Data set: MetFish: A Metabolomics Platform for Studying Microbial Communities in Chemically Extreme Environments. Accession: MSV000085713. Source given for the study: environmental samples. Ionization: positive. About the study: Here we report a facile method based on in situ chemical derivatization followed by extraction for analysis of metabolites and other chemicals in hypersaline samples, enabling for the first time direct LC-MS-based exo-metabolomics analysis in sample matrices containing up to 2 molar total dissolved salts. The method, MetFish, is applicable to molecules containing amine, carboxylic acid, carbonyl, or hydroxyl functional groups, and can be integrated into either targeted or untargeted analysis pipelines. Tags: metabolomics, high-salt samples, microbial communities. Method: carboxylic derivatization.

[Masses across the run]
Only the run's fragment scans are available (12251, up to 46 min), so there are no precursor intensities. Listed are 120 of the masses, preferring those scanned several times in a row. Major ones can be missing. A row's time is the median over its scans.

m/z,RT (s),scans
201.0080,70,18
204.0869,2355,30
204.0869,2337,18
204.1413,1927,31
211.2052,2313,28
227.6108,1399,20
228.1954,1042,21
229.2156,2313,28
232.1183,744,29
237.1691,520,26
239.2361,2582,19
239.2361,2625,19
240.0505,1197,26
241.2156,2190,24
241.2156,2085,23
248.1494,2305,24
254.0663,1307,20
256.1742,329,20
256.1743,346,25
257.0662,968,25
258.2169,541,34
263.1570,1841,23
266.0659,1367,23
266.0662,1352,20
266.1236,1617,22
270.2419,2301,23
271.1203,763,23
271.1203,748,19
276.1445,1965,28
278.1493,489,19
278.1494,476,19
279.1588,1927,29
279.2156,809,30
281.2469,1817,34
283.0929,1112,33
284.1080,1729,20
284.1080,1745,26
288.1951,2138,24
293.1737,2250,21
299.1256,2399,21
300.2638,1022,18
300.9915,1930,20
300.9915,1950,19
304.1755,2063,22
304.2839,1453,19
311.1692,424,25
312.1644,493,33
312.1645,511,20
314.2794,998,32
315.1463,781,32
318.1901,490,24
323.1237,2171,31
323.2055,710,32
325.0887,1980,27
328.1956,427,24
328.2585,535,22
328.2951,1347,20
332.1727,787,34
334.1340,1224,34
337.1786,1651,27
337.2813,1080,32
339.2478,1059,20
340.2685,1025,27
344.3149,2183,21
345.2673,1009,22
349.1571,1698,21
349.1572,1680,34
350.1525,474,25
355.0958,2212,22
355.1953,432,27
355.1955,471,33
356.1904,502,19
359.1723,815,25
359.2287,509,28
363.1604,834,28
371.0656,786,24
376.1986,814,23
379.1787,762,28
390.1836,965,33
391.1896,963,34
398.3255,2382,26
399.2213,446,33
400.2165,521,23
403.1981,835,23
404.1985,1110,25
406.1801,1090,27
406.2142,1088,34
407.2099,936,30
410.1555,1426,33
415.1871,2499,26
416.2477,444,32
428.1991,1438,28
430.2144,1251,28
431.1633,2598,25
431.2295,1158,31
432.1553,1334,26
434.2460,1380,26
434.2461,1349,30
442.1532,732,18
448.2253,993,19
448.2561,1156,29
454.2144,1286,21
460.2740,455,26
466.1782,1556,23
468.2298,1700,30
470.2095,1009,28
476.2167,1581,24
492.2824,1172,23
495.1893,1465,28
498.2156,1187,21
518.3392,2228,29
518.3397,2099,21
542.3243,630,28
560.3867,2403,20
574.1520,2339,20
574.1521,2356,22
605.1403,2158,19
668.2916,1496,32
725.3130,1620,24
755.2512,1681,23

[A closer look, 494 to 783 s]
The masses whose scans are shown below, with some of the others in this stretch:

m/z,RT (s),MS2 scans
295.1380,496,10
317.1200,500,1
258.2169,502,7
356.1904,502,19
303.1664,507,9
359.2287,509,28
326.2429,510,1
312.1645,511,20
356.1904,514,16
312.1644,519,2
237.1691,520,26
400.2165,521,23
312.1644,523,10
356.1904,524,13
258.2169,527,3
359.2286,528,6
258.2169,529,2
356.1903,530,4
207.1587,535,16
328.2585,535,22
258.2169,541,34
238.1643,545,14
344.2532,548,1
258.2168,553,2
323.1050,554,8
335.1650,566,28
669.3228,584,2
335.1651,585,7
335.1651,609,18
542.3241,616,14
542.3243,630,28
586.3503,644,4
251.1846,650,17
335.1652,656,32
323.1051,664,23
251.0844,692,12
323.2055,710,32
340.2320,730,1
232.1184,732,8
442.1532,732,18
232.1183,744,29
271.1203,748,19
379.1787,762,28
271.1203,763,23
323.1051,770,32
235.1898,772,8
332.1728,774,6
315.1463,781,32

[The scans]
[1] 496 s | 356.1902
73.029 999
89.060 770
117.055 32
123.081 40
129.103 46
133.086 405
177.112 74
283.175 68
Ion C14H30NO9+, likely [M+NH4]+ of C14H26O9; structure open.
Ranked candidates for C14H26O9 [M+NH4]+:
- O=C(O)CCOCCOCCOCCOCCOCCC(=O)O, p=34%
- O=COCCOCCOCCOCCOCCOCCOC=O (in silico), p=6%
- other, p=60%
Peak assignments:
- 73.029 = C3H5O2+
- 89.060 = C4H9O2+
- 133.086 = C6H13O3+
- 177.112 = C8H17O4+ loss of C6H13NO5
- 283.175 = C12H27O7+ loss of C2H3NO2

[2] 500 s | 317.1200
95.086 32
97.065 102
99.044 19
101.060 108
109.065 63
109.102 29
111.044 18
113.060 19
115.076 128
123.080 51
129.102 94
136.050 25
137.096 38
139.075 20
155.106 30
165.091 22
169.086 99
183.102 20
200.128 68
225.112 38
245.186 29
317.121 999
Small ions: 137.096 C9H13O+, 136.050 C6H6N3O+, 129.102 C6H13N2O+, 123.080 C8H11O+, 115.076 C6H11O2+, 113.060 C6H9O2+, 111.044 C6H7O2+, 109.102 C8H13+, 109.065 C7H9O+, 101.060 C5H9O2+, 99.044 C5H7O2+, 97.065 C6H9O+, 95.086 C7H11+. Candidate ion formulas, none certain: C10H17N6O6+ 0.29. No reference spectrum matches.

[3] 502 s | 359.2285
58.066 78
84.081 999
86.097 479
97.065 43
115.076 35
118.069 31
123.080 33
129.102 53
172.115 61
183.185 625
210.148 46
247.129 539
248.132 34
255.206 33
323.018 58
Small ions: 129.102 C6H13N2O+, 86.097 C5H12N+, 84.081 C5H10N+, 58.066 C3H8N+. No formula scored well. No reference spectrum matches.

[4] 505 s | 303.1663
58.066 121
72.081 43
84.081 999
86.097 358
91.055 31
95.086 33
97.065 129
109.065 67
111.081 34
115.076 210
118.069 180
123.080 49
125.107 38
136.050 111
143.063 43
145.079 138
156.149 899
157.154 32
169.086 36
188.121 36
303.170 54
Small ions: 156.149 C8H18N3+, 115.076 C6H11O2+, 109.065 C7H9O+, 97.065 C6H9O+, 86.097 C5H12N+, 84.081 C5H10N+. No formula scored well. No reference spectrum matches.

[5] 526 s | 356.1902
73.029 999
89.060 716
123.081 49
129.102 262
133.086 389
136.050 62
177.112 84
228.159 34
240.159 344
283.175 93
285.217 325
Tentative composition C14H30NO9+.
Peak assignments:
- 73.029 = C3H5O2+
- 89.060 = C4H9O2+
- 123.081 = C8H11O+
- 133.086 = C6H13O3+
- 177.112 = C8H17O4+ loss of C6H13NO5
- 240.159 = C13H22NO3+
- 283.175 = C12H27O7+ loss of C2H3NO2

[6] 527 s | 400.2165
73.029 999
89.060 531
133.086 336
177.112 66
Tentative composition C16H34NO10+.
Ranked candidates for C16H30O10 [M+NH4]+:
- O=C(O)CCOCCOCCOCCOCCOCCOCCC(=O)O, p=38%
- O=COCCOCCOCCOCCOCCOCCOCCOC=O (in silico), p=3%
- other, p=59%
Peak assignments:
- 73.029 = C3H5O2+
- 89.060 = C4H9O2+
- 133.086 = C6H13O3+
- 177.112 = C8H17O4+

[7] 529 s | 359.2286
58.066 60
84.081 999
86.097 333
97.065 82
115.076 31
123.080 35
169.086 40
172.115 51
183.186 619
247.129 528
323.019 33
Small ions: 97.065 C6H9O+, 86.097 C5H12N+, 84.081 C5H10N+. No formula scored well. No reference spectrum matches.

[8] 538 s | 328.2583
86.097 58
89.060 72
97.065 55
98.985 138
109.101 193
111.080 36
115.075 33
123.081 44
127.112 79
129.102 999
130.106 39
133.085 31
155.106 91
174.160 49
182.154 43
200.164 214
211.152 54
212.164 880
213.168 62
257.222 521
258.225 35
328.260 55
Small ions: 129.102 C6H13N2O+, 127.112 C8H15O+, 109.101 C8H13+, 97.065 C6H9O+, 89.060 C4H9O2+, 86.097 C5H12N+. No formula scored well. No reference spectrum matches.

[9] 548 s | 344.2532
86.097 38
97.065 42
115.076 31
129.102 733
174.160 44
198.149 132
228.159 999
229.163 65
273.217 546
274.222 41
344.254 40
Ion C17H34N3O4+, likely [M+H]+ of C17H33N3O4; structure open.
Peak assignments:
- 97.065 = C6H9O+
- 129.102 = C6H13N2O+
- 174.160 = C8H20N3O+ loss of C9H14O3
- 198.149 = C11H20NO2+ loss of C6H14N2O2
- 228.159 = C12H22NO3+ loss of C5H12N2O
- 344.254 = C17H34N3O4+ precursor

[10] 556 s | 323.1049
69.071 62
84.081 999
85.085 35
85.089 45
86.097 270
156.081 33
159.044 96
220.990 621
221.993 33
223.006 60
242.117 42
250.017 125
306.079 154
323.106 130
Ion C15H19N2O4S+, likely [M+H]+ of C15H18N2O4S; structure open.
Peak assignments:
- 69.071 = C5H9+
- 84.081 = C5H10N+
- 86.097 = C5H12N+
- 159.044 = C10H7O2+ loss of C5H12N2O2S
- 223.006 = C10H7O4S+ loss of C5H12N2
- 250.017 = C11H8NO4S+ loss of C4H11N
- 323.106 = C15H19N2O4S+ precursor

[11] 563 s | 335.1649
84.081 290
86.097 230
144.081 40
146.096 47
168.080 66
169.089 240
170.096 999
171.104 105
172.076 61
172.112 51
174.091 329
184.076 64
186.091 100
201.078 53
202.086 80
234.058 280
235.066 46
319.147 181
Small ions: 172.076 C11H10NO+, 170.096 C12H12N+, 86.097 C5H12N+, 84.081 C5H10N+. No formula scored well. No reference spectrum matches.

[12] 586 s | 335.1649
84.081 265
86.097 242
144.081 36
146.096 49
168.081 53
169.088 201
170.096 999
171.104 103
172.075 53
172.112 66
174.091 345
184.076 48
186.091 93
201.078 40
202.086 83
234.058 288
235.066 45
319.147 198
Small ions: 170.096 C12H12N+, 86.097 C5H12N+, 84.081 C5H10N+. No formula scored well. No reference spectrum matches.

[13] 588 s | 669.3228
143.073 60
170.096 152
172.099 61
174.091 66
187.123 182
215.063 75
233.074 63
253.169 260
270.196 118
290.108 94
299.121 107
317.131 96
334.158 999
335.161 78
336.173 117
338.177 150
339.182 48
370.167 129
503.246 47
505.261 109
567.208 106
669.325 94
Tentative composition C34H49N6O4S2+.
Peak assignments:
- 170.096 = C12H12N+
- 174.091 = C11H12NO+
- 187.123 = C12H15N2+
- 253.169 = C9H25N4O2S+
- 290.108 = C13H16N5OS+
- 338.177 = C21H24NO3+
- 669.325 = C34H49N6O4S2+ precursor

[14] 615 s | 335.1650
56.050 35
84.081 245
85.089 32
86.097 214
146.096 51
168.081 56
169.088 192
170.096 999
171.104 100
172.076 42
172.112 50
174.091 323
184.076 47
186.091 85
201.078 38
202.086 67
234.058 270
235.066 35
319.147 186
Small ions: 146.096 C10H12N+, 86.097 C5H12N+, 84.081 C5H10N+. No formula scored well. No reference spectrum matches.

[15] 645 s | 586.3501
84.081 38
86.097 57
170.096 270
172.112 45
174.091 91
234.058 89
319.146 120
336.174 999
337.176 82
Small ions: 174.091 C11H12NO+, 86.097 C5H12N+. No formula scored well. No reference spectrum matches.

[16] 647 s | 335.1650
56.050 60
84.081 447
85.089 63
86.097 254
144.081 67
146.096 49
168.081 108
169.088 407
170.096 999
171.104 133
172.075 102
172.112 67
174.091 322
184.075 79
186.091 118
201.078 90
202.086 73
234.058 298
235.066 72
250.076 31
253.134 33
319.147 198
Small ions: 86.097 C5H12N+, 84.081 C5H10N+. No formula scored well. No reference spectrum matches.

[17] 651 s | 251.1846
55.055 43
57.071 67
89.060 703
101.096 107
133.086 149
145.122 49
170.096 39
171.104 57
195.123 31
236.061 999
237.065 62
[M+H]+ of C12H26O5; best candidate, uncertain: Tetraethyleneglycol monobutyl ether, CCCCOCCOCCOCCOCCO.

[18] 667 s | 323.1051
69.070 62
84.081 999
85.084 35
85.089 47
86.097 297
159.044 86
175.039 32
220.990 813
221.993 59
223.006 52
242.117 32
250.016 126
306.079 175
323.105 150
Ion C15H19N2O4S+, likely [M+H]+ of C15H18N2O4S; structure open.
Peak assignments:
- 69.070 = C5H9+
- 84.081 = C5H10N+
- 86.097 = C5H12N+
- 159.044 = C10H7O2+ loss of C5H12N2O2S
- 223.006 = C10H7O4S+ loss of C5H12N2
- 323.105 = C15H19N2O4S+ precursor

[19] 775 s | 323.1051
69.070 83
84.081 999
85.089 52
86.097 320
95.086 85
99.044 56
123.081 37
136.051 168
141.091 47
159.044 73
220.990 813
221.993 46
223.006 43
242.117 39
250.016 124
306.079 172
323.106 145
Ion C15H19N2O4S+, likely [M+H]+ of C15H18N2O4S; structure open.
Peak assignments:
- 69.070 = C5H9+
- 84.081 = C5H10N+
- 86.097 = C5H12N+
- 95.086 = C7H11+
- 99.044 = C5H7O2+
- 141.091 = C8H13O2+ loss of C7H6N2O2S
- 159.044 = C10H7O2+ loss of C5H12N2O2S
- 223.006 = C10H7O4S+ loss of C5H12N2
- 250.016 = C11H8NO4S+ loss of C4H11N
- 323.106 = C15H19N2O4S+ precursor

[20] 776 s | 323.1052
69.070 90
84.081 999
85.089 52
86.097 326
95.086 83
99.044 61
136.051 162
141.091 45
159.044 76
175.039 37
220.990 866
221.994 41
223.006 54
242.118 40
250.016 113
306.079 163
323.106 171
Ion C15H19N2O4S+, likely [M+H]+ of C15H18N2O4S; structure open.
Peak assignments:
- 69.070 = C5H9+
- 84.081 = C5H10N+
- 86.097 = C5H12N+
- 95.086 = C7H11+
- 99.044 = C5H7O2+
- 141.091 = C8H13O2+ loss of C7H6N2O2S
- 159.044 = C10H7O2+ loss of C5H12N2O2S
- 223.006 = C10H7O4S+ loss of C5H12N2
- 306.079 = C15H16NO4S+ loss of NH3
- 323.106 = C15H19N2O4S+ precursor

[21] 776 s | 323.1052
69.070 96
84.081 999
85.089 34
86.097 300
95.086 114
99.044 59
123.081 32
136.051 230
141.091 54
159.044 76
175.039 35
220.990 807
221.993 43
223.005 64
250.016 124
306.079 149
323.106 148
Tentative composition C15H19N2O4S+.
Peak assignments:
- 69.070 = C5H9+
- 84.081 = C5H10N+
- 86.097 = C5H12N+
- 95.086 = C7H11+
- 99.044 = C5H7O2+
- 141.091 = C8H13O2+ loss of C7H6N2O2S
- 159.044 = C10H7O2+ loss of C5H12N2O2S
- 306.079 = C15H16NO4S+ loss of NH3
- 323.106 = C15H19N2O4S+ precursor

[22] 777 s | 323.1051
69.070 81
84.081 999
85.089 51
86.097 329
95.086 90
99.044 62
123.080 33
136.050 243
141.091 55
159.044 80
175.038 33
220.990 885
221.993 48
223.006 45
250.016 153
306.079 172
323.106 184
Ion C15H19N2O4S+, likely [M+H]+ of C15H18N2O4S; structure open.
Peak assignments:
- 69.070 = C5H9+
- 84.081 = C5H10N+
- 86.097 = C5H12N+
- 95.086 = C7H11+
- 99.044 = C5H7O2+
- 141.091 = C8H13O2+ loss of C7H6N2O2S
- 159.044 = C10H7O2+ loss of C5H12N2O2S
- 223.006 = C10H7O4S+ loss of C5H12N2
- 250.016 = C11H8NO4S+ loss of C4H11N
- 323.106 = C15H19N2O4S+ precursor

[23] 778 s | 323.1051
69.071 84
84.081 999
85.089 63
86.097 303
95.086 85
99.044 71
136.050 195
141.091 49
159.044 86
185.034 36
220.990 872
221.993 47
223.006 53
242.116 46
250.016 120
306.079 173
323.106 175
Ion C15H19N2O4S+, likely [M+H]+ of C15H18N2O4S; structure open.
Peak assignments:
- 69.071 = C5H9+
- 84.081 = C5H10N+
- 86.097 = C5H12N+
- 95.086 = C7H11+
- 99.044 = C5H7O2+
- 141.091 = C8H13O2+ loss of C7H6N2O2S
- 159.044 = C10H7O2+ loss of C5H12N2O2S
- 223.006 = C10H7O4S+ loss of C5H12N2
- 250.016 = C11H8NO4S+ loss of C4H11N
- 323.106 = C15H19N2O4S+ precursor

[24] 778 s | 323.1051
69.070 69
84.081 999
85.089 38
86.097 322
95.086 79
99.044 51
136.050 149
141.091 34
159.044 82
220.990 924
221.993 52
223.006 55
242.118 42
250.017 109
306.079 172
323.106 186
Ion C15H19N2O4S+, likely [M+H]+ of C15H18N2O4S; structure open.
Peak assignments:
- 69.070 = C5H9+
- 84.081 = C5H10N+
- 86.097 = C5H12N+
- 95.086 = C7H11+
- 99.044 = C5H7O2+
- 159.044 = C10H7O2+ loss of C5H12N2O2S
- 223.006 = C10H7O4S+ loss of C5H12N2
- 242.118 = C15H16NO2+ loss of H3NO2S
- 250.017 = C11H8NO4S+ loss of C4H11N
- 323.106 = C15H19N2O4S+ precursor

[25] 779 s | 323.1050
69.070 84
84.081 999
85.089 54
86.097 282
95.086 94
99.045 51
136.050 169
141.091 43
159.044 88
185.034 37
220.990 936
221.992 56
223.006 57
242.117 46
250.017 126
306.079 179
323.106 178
Ion C15H19N2O4S+, likely [M+H]+ of C15H18N2O4S; structure open.
Peak assignments:
- 69.070 = C5H9+
- 84.081 = C5H10N+
- 86.097 = C5H12N+
- 95.086 = C7H11+
- 99.045 = C5H7O2+
- 141.091 = C8H13O2+ loss of C7H6N2O2S
- 159.044 = C10H7O2+ loss of C5H12N2O2S
- 223.006 = C10H7O4S+ loss of C5H12N2
- 250.017 = C11H8NO4S+ loss of C4H11N
- 323.106 = C15H19N2O4S+ precursor

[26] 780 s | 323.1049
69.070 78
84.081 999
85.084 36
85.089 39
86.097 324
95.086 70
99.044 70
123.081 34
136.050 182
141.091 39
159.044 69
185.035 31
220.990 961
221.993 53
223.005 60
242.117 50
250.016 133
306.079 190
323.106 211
Ion C15H19N2O4S+, likely [M+H]+ of C15H18N2O4S; structure open.
Peak assignments:
- 69.070 = C5H9+
- 84.081 = C5H10N+
- 86.097 = C5H12N+
- 95.086 = C7H11+
- 99.044 = C5H7O2+
- 159.044 = C10H7O2+ loss of C5H12N2O2S
- 242.117 = C15H16NO2+ loss of H3NO2S
- 323.106 = C15H19N2O4S+ precursor

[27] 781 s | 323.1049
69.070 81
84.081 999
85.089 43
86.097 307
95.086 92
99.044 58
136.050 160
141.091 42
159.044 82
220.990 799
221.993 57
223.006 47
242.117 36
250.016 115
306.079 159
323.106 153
Ion C15H19N2O4S+, likely [M+H]+ of C15H18N2O4S; structure open.
Peak assignments:
- 69.070 = C5H9+
- 84.081 = C5H10N+
- 86.097 = C5H12N+
- 95.086 = C7H11+
- 99.044 = C5H7O2+
- 141.091 = C8H13O2+ loss of C7H6N2O2S
- 159.044 = C10H7O2+ loss of C5H12N2O2S
- 223.006 = C10H7O4S+ loss of C5H12N2
- 250.016 = C11H8NO4S+ loss of C4H11N
- 323.106 = C15H19N2O4S+ precursor

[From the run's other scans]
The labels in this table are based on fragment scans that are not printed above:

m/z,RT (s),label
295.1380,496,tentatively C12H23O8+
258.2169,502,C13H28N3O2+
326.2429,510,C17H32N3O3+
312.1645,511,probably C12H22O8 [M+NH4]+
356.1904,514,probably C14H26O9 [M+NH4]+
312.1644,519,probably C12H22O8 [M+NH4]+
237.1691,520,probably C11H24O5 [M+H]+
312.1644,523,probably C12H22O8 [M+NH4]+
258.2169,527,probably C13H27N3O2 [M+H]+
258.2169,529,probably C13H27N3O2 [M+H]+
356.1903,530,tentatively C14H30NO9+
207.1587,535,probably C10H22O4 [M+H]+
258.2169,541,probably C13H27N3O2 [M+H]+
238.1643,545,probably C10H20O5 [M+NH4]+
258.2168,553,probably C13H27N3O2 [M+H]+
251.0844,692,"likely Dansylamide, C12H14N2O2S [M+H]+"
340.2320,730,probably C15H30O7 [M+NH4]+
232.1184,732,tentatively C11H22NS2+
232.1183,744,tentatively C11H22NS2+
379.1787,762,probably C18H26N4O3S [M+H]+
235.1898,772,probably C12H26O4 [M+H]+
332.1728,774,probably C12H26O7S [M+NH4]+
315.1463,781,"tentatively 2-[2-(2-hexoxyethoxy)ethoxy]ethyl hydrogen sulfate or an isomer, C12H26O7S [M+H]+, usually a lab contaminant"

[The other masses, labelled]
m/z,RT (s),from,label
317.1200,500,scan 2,unknown
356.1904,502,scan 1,probably C14H26O9 [M+NH4]+
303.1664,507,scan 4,unknown
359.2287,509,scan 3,unknown
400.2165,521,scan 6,tentatively C16H34NO10+
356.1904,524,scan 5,tentatively C14H30NO9+
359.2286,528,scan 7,unknown
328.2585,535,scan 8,unknown
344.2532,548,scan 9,probably C17H33N3O4 [M+H]+
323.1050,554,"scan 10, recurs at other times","probably C15H18N2O4S [M+H]+ (perhaps background, or a peak's tail)"
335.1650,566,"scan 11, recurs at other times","unknown (perhaps background, or a peak's tail)"
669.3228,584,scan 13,tentatively C34H49N6O4S2+
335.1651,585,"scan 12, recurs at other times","unknown (perhaps background, or a peak's tail)"
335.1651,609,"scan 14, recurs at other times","unknown (perhaps background, or a peak's tail)"
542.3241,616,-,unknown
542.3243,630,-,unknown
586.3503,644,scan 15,unknown
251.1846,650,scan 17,"tentatively Tetraethyleneglycol monobutyl ether, C12H26O5 [M+H]+, usually a lab contaminant"
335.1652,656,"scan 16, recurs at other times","unknown (perhaps background, or a peak's tail)"
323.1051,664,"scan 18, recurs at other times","probably C15H18N2O4S [M+H]+ (perhaps background, or a peak's tail)"
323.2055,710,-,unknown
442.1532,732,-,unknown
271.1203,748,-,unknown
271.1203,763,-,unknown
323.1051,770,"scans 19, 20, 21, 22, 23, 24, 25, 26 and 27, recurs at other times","probably C15H18N2O4S [M+H]+ (perhaps background, or a peak's tail)"